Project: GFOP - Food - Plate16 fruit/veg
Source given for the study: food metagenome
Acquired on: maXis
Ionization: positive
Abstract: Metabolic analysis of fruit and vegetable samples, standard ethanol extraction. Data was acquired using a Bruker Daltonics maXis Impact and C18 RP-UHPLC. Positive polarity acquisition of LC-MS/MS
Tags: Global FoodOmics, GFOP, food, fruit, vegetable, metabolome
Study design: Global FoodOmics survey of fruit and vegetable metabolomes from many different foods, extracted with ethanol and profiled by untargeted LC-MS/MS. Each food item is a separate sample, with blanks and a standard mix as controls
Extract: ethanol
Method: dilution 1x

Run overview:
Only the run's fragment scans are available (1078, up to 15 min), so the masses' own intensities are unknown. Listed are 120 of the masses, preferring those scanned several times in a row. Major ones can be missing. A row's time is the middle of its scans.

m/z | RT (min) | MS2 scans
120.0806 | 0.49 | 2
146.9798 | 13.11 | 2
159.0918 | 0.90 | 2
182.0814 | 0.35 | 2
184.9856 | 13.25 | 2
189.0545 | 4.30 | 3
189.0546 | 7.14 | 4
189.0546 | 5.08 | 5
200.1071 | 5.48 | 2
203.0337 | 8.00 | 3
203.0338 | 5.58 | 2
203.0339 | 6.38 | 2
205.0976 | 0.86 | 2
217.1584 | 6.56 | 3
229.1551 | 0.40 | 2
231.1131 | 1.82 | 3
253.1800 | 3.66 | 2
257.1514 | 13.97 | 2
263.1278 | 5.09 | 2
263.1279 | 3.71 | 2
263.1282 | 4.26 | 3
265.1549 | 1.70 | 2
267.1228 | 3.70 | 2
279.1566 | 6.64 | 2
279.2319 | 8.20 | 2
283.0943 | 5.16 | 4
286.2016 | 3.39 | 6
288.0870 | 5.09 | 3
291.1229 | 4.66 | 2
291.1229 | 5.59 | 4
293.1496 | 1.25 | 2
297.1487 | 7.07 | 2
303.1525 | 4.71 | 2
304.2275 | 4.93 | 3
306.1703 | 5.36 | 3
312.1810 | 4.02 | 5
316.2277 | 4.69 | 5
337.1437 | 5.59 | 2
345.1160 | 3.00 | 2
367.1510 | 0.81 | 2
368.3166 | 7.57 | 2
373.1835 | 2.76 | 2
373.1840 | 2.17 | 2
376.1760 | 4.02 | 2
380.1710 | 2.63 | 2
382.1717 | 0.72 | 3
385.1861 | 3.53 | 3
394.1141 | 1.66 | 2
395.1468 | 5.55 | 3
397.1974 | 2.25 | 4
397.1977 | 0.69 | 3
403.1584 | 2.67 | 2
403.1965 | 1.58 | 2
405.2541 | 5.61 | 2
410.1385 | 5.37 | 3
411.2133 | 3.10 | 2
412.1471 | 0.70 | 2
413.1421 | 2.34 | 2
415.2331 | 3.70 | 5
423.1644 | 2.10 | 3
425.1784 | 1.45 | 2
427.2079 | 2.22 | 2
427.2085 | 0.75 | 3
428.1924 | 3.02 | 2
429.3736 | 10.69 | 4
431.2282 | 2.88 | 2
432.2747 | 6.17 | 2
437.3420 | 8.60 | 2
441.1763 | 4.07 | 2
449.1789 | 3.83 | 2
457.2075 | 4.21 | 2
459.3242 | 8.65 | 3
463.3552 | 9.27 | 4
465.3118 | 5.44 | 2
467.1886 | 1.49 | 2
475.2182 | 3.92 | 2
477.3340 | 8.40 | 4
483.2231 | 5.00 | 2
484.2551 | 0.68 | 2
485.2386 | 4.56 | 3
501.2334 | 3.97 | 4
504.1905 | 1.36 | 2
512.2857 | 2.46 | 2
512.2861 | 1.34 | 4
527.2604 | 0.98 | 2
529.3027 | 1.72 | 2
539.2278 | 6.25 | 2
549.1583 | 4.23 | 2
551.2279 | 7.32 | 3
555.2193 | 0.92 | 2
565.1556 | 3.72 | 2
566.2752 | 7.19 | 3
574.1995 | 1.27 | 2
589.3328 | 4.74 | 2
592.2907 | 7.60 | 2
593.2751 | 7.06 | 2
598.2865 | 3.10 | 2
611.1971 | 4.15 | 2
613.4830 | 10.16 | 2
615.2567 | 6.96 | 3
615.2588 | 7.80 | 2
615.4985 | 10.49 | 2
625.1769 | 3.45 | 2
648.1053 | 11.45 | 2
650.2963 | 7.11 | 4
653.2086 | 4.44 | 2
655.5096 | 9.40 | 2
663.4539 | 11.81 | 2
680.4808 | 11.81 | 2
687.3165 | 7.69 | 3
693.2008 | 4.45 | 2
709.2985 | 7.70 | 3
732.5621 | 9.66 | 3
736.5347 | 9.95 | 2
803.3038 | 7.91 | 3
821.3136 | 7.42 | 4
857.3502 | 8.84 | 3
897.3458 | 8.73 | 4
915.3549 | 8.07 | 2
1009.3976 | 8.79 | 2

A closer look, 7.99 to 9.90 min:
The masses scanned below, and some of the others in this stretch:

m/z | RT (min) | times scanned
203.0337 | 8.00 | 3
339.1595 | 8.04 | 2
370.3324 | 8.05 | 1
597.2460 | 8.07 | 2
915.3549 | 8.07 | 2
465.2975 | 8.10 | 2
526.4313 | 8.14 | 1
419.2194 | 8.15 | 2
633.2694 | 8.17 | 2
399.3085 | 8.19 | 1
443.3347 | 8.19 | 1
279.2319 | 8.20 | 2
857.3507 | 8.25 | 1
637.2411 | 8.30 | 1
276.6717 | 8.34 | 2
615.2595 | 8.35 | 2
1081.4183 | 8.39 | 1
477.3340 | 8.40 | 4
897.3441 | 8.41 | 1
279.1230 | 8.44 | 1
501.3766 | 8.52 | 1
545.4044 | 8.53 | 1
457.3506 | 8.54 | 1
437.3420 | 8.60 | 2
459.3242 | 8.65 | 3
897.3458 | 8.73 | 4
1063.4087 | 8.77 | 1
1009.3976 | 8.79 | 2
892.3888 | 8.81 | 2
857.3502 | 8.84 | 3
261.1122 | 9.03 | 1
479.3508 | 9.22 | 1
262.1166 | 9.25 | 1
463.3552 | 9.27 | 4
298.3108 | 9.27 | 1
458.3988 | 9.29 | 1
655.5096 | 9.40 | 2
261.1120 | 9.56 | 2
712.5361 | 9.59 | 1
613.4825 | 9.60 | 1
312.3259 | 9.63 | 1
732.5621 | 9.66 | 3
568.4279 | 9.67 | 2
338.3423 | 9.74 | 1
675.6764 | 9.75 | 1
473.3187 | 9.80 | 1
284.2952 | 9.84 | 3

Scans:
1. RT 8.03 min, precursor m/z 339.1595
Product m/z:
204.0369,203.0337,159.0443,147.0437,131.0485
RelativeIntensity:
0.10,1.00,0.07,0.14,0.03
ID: Assigned ions: 203.0337 C11H7O4+, 159.0443 C10H7O2+, 147.0437 C9H7O2+. [M+H]+ of C21H22O4, probably Bergamottin, CC(C)=CCCC(C)=CCOc1c2ccoc2cc2oc(=O)ccc12.
Possible structures for C21H22O4 [M+H]+ (probability):
Bergamottin, CC(C)=CCCC(C)=CCOc1c2ccoc2cc2oc(=O)ccc12 72%
none of these 28%

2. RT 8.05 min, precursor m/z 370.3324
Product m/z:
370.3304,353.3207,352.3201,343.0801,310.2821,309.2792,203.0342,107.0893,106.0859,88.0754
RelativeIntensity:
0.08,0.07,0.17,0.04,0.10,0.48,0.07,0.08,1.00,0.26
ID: Neutral losses: H2O (water) to 352.3201. Level 3: C22H43NO3 | [M+H]+ | FA 18:1 amide of diethanolamine or isomer. (N-acyl amide)

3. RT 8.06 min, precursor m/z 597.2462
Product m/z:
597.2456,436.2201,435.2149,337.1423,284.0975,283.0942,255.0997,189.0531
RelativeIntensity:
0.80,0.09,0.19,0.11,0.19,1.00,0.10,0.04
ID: Assigned ions: 337.1423 C21H21O4+, 283.0942 C15H16NaO4+, 255.0997 C14H16NaO3+. Likely formula C34H38O8 ([M+Na]+, ion C34H38NaO8+). Likely class: Coumarins and derivatives.

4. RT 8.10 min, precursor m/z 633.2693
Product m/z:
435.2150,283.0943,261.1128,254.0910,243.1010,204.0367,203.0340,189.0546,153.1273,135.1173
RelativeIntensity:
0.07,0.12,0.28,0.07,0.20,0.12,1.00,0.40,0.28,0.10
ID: Ion formula probably C36H41O10+.
Possible structures for C36H40O10 [M+H]+ (probability):
COc1ccc2ccc(=O)oc2c1CC(O)C(C)(C)OC(CCC(C)=CCOc1c2ccoc2cc2oc(=O)ccc12)C(C)(C)O (in silico) 13%
none of these 87%

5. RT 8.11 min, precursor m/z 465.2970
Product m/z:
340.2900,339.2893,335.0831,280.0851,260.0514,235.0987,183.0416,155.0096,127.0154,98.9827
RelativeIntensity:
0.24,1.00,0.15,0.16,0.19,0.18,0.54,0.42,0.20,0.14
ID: Fragment formulas: 339.2893 C21H39O3+, 183.0416 C5H12O5P+, 155.0096 C3H8O5P+, 127.0154 C2H8O4P+. Tentatively the lipid LPA 20:1 (C23H45O7P, [M+H]+).

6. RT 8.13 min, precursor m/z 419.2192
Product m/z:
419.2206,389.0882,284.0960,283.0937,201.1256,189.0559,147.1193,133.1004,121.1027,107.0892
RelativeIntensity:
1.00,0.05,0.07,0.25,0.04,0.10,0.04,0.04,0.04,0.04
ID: Low-mass fragments fit 133.1004 C10H13+.

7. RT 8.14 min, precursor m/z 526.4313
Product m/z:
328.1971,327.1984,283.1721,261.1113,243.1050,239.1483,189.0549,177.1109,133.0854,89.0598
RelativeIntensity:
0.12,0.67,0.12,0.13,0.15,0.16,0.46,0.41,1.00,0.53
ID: Fragments: 328.1971 C13H30NO8+, 239.1483 C10H23O6+. Likely formula C27H56O8 ([M+NH4]+, ion C27H60NO8+). Likely class: Organooxygen compounds.
Possible structures for C27H56O8 [M+NH4]+ (probability):
CCCCCCCCCCCCCOCCOCCOCCOCCOCCOCCOCCO 19%
CCCCCCCCCCCC(C)OCCOCCOCCOCCOCCOCCOCCO (in silico) 10%
none of these 71%

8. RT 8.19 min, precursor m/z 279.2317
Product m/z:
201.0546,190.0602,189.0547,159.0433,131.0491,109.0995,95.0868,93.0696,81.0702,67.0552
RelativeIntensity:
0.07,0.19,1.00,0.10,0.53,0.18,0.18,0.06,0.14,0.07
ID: Ion formula probably C18H31O2+. The call may need more than this one scan. Some main peaks are unassigned, so the spectrum may be mixed.

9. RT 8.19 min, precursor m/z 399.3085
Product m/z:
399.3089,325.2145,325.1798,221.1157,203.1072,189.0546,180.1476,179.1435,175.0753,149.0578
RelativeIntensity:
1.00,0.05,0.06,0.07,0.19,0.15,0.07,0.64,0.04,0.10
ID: Candidate ion formulas, none certain: C21H44NaO5+, score 0.09.

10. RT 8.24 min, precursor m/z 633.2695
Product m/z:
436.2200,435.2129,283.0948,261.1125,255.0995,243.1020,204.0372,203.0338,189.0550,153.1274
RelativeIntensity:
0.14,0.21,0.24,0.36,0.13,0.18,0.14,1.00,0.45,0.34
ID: Fragments: 261.1125 C15H17O4+, 203.0338 C11H7O4+, 189.0550 C11H9O3+, 153.1274 C10H17O+. Ion formula probably C36H41O10+.
Possible structures for C36H40O10 [M+H]+ (probability):
COc1ccc2ccc(=O)oc2c1CC(O)C(C)(C)OC(CCC(C)=CCOc1c2ccoc2cc2oc(=O)ccc12)C(C)(C)O (in silico) 13%
none of these 87%

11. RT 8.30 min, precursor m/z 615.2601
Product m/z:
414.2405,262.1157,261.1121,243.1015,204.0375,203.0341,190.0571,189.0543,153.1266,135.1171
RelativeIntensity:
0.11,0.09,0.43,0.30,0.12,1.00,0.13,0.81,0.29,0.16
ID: Ion formula probably C36H39O9+. This ion alone may not settle the call.

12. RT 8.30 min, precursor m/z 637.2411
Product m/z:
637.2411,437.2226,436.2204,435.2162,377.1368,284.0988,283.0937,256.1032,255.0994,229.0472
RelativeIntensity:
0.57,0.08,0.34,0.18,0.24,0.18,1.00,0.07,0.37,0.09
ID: Fragments: 435.2162 C27H31O5+, 283.0937 C15H16NaO4+, 255.0994 C14H16NaO3+, 229.0472 C11H10NaO4+. Ion formula probably C36H38NaO9+.

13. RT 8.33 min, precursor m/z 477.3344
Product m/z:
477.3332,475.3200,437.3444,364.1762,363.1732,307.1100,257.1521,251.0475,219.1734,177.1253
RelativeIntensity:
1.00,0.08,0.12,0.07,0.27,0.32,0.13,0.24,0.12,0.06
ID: Ion formula probably C30H46NaO3+. A better scan would help confirm this.

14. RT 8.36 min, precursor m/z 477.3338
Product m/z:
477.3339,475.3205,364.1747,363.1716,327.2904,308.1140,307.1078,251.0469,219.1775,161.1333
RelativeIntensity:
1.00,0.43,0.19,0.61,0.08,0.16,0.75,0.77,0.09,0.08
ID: Ion formula probably C30H46NaO3+. A better scan would help confirm this.

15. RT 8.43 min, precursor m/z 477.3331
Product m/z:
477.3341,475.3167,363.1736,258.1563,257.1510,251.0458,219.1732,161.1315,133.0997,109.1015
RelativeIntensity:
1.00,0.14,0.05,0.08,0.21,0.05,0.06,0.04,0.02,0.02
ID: Fragment formulas: 257.1510 C15H22NaO2+, 219.1732 C15H23O+, 161.1315 C12H17+, 109.1015 C8H13+. Likely formula C30H46O3 ([M+Na]+, ion C30H46NaO3+).

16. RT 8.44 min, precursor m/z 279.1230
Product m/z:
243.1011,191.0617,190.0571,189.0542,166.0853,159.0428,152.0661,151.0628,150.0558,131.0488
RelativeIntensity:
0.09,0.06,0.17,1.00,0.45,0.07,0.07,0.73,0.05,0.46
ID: Ion formula probably C15H19O5+. This ion alone may not settle the call.

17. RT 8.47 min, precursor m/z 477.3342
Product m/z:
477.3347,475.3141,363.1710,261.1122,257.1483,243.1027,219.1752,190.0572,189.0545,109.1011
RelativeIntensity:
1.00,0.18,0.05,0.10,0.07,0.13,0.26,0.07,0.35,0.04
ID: Ion formula probably C30H46NaO3+. A better scan would help confirm this.

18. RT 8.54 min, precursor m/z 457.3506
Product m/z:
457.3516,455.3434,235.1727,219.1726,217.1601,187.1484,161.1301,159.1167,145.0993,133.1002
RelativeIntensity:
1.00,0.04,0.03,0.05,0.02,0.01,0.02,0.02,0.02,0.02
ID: Low-mass fragments fit 159.1167 C12H15+.

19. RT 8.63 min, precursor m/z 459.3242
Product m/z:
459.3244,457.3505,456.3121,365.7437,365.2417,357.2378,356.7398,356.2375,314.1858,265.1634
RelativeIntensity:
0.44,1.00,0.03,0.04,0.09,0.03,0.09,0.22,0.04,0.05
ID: Composition C30H44NaO2+; not identified further. This ion alone may not settle the call. Some main peaks are unassigned, so the spectrum may be mixed.

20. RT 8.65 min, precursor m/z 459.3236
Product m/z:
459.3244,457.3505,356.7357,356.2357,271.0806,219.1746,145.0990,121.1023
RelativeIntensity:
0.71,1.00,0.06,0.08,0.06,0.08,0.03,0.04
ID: Composition C30H44NaO2+; not identified further. This ion alone may not settle the call. Some main peaks are unassigned, so the spectrum may be mixed.

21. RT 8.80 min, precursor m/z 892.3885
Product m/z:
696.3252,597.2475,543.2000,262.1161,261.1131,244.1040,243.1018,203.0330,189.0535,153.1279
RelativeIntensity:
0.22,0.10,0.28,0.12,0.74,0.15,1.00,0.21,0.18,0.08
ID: Low-mass fragments fit 153.1279 C10H17O+.

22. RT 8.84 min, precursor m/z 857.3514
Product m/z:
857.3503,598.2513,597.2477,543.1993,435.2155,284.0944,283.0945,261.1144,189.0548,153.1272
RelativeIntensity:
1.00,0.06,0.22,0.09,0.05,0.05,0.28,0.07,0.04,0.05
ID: Low-mass fragments fit 153.1272 C10H17O+.

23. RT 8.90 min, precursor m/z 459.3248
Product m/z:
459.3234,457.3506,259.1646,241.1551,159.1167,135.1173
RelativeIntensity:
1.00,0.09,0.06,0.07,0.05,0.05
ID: Ion formula probably C30H44NaO2+. This ion alone may not settle the call.

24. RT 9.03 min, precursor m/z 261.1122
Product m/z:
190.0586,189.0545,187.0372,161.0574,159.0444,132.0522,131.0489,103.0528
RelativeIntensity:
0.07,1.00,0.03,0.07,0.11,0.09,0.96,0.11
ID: Fragment formulas: 189.0545 C11H9O3+, 159.0444 C10H7O2+, 131.0489 C9H7O+. Likely formula C15H16O4 ([M+H]+, ion C15H17O4+). Likely class: Coumarins and derivatives.
Possible structures (probability):
Meranzin, COc1ccc2ccc(=O)oc2c1CC(O)C(C)(C)O as [M+H-H2O]+ 13%
Isomeranzin, COc1ccc2ccc(=O)oc2c1CC(=O)C(C)C as [M+H]+ 9%
Meranzin, COc1ccc2ccc(=O)oc2c1CC1OC1(C)C as [M+H]+ 8%
none of these 70%

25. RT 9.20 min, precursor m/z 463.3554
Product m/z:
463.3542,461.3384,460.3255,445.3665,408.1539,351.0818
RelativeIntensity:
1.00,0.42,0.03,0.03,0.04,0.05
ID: Ion formula probably C30H48NaO2+.

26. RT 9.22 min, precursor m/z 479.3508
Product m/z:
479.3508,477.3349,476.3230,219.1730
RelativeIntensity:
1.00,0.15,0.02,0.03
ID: Ion formula probably C30H48NaO3+.

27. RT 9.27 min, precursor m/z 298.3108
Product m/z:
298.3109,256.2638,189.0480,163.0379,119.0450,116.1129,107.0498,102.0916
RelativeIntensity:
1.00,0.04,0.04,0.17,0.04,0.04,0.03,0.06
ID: Precursor loses C3H6 to 256.2638. Fragments: 256.2638 C16H34NO+, 102.0916 C5H12NO+. Likely formula C19H39NO ([M+H]+, ion C19H40NO+).

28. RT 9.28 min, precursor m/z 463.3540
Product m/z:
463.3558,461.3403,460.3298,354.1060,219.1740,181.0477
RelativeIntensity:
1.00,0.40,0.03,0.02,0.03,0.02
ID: Ion formula probably C30H48NaO2+. A better scan would help confirm this.

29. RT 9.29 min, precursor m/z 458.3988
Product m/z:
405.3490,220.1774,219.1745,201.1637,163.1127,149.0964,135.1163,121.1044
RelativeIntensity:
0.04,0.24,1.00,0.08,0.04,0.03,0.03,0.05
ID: Peaks explained: 219.1745 C15H23O+, 201.1637 C15H21+. Composition C30H52NO2+; not identified further.

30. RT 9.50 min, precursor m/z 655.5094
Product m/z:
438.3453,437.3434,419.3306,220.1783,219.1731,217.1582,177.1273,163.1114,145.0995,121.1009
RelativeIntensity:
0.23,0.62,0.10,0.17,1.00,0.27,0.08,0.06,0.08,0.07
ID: Low-mass fragments fit 163.1114 C11H15O+, 121.1009 C9H13+. Candidate ion formulas, none certain: C37H71N2O5S+, score 0.15.

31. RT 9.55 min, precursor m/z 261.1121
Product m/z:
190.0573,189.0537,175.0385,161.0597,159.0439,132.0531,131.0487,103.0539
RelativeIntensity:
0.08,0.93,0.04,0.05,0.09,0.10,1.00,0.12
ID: Assigned product ions: 189.0537 C11H9O3+, 131.0487 C9H7O+, 103.0539 C8H7+. Likely formula C15H16O4 ([M+H]+, ion C15H17O4+). Likely class: Coumarins and derivatives.
Possible structures (probability):
Meranzin, COc1ccc2ccc(=O)oc2c1CC(O)C(C)(C)O as [M+H-H2O]+ 13%
Isomeranzin, COc1ccc2ccc(=O)oc2c1CC(=O)C(C)C as [M+H]+ 9%
Meranzin, COc1ccc2ccc(=O)oc2c1CC1OC1(C)C as [M+H]+ 8%
none of these 70%

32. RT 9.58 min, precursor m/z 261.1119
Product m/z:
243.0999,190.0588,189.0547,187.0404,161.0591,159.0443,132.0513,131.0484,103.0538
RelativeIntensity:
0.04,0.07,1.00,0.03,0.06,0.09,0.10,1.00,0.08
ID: Assigned product ions: 189.0547 C11H9O3+, 161.0591 C10H9O2+, 159.0443 C10H7O2+, 131.0484 C9H7O+, 103.0538 C8H7+. Likely formula C15H16O4 ([M+H]+, ion C15H17O4+). Likely class: Coumarins and derivatives.
Possible structures (probability):
Meranzin, COc1ccc2ccc(=O)oc2c1CC(O)C(C)(C)O as [M+H-H2O]+ 13%
Isomeranzin, COc1ccc2ccc(=O)oc2c1CC(=O)C(C)C as [M+H]+ 9%
Meranzin, COc1ccc2ccc(=O)oc2c1CC1OC1(C)C as [M+H]+ 8%
none of these 70%

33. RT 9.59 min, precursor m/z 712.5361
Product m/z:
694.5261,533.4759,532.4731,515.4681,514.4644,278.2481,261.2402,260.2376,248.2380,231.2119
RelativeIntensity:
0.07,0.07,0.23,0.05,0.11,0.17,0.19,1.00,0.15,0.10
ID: Precursor loses C6H12O6 to 532.4731. Fragments: 532.4731 C34H62NO3+, 278.2481 C18H32NO+, 260.2376 C18H30N+. Tentatively the lipid HexCer 34:3;O3 (C40H73NO9, [M+H]+).

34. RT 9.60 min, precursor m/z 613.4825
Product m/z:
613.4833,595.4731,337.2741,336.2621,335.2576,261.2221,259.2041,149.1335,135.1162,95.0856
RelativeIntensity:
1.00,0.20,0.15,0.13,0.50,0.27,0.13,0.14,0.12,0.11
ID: Fragments: 595.4731 C39H63O4+, 335.2576 C21H35O3+. Likely formula C39H64O5 ([M+H]+, ion C39H65O5+). Likely class: Glycerolipids.

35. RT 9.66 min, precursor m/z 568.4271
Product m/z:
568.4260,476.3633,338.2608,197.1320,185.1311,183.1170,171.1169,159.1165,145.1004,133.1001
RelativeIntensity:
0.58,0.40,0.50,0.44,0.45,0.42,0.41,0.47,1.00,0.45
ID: Low-mass fragments fit 171.1169 C13H15+, 159.1165 C12H15+, 145.1004 C11H13+.

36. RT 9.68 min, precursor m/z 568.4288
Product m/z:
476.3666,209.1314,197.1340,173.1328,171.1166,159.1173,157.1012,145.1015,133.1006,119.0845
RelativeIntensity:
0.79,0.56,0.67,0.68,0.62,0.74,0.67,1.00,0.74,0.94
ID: Low-mass fragments fit 173.1328 C13H17+, 159.1173 C12H15+, 157.1012 C12H13+, 145.1015 C11H13+, 133.1006 C10H13+.

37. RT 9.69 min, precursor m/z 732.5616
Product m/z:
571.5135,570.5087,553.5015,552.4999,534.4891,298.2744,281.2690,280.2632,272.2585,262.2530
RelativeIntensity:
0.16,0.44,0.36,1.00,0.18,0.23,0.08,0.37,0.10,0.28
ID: Assigned ions: 570.5087 C34H68NO5+, 552.4999 C34H66NO4+, 280.2632 C18H34NO+. Likely formula C40H77NO10 ([M+H]+, ion C40H78NO10+). Likely class: Sphingolipids.

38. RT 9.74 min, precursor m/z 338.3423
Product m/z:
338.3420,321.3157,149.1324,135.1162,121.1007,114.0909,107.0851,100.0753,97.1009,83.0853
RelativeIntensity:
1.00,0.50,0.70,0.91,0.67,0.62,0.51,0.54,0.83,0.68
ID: Fragments: 149.1324 C11H17+, 135.1162 C10H15+, 121.1007 C9H13+, 114.0909 C6H12NO+, 97.1009 C7H13+, 83.0853 C6H11+. Composition C22H44NO+; not identified further. Likely class: Fatty Acyls.

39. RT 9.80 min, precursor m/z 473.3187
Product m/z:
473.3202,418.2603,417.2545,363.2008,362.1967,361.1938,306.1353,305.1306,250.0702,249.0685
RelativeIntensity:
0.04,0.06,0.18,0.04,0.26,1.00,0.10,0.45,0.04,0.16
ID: Precursor loses C4H8 to 417.2545. Fragments: 417.2545 C25H38O3P+, 305.1306 C17H22O3P+. Likely formula C29H45O3P ([M+H]+, ion C29H46O3P+).

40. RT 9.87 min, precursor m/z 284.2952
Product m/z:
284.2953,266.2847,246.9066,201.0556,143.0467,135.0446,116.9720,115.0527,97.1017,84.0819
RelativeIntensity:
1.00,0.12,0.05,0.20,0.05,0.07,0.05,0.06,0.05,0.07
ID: Precursor loses H2O to 266.2847. Peaks explained: 266.2847 C18H36N+, 97.1017 C7H13+. Likely formula C18H37NO ([M+H]+, ion C18H38NO+).

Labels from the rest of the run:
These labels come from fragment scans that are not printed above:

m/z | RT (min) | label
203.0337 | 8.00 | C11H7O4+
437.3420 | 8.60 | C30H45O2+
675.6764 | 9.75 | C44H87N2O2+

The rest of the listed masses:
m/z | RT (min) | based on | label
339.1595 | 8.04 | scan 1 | likely Bergamottin, C21H22O4 [M+H]+
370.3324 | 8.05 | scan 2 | tentatively FA 18:1 amide of diethanolamine or an isomer, C22H43NO3 [M+H]+, usually a lab contaminant
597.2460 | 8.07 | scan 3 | probably C34H38O8 [M+Na]+
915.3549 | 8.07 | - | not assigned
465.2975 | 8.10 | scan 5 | tentatively LPA 20:1, C23H45O7P [M+H]+
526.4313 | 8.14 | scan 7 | probably C27H56O8 [M+NH4]+
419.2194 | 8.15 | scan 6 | not assigned
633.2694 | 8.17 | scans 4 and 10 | tentatively C36H41O10+
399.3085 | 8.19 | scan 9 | not assigned
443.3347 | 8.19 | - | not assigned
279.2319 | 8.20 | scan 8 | tentatively C18H31O2+ (the spectrum may be mixed)
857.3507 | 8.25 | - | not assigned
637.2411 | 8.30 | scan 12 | tentatively C36H38NaO9+
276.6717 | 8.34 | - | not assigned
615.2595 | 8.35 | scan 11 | tentatively C36H39O9+
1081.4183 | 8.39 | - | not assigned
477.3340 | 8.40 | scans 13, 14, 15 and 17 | probably C30H46O3 [M+Na]+
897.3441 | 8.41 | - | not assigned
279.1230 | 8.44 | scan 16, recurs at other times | tentatively C15H19O5+ (perhaps background, or a peak's tail)
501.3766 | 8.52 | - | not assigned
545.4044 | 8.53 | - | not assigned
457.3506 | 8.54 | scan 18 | not assigned
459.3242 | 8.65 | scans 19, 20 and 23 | probably C30H44NaO2+ (the spectrum may be mixed)
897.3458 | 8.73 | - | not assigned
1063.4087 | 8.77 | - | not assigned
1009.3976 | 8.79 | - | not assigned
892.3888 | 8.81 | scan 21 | not assigned
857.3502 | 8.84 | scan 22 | not assigned
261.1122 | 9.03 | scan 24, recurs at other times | probably C15H16O4 [M+H]+ (perhaps background, or a peak's tail)
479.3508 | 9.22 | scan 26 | tentatively C30H48NaO3+
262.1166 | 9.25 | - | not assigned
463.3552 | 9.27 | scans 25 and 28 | tentatively C30H48NaO2+
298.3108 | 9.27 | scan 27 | probably C19H39NO [M+H]+
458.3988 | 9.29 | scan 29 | C30H52NO2+
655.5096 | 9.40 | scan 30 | not assigned
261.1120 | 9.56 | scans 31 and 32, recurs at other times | probably C15H16O4 [M+H]+ (perhaps background, or a peak's tail)
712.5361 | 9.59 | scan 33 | tentatively HexCer 34:3;O3, C40H73NO9 [M+H]+
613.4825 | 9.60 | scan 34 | probably C39H64O5 [M+H]+
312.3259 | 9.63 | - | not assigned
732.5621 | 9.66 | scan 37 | probably C40H77NO10 [M+H]+
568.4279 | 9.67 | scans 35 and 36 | not assigned
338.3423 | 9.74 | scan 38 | C22H44NO+
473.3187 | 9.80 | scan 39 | probably C29H45O3P [M+H]+
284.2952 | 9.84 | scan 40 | probably C18H37NO [M+H]+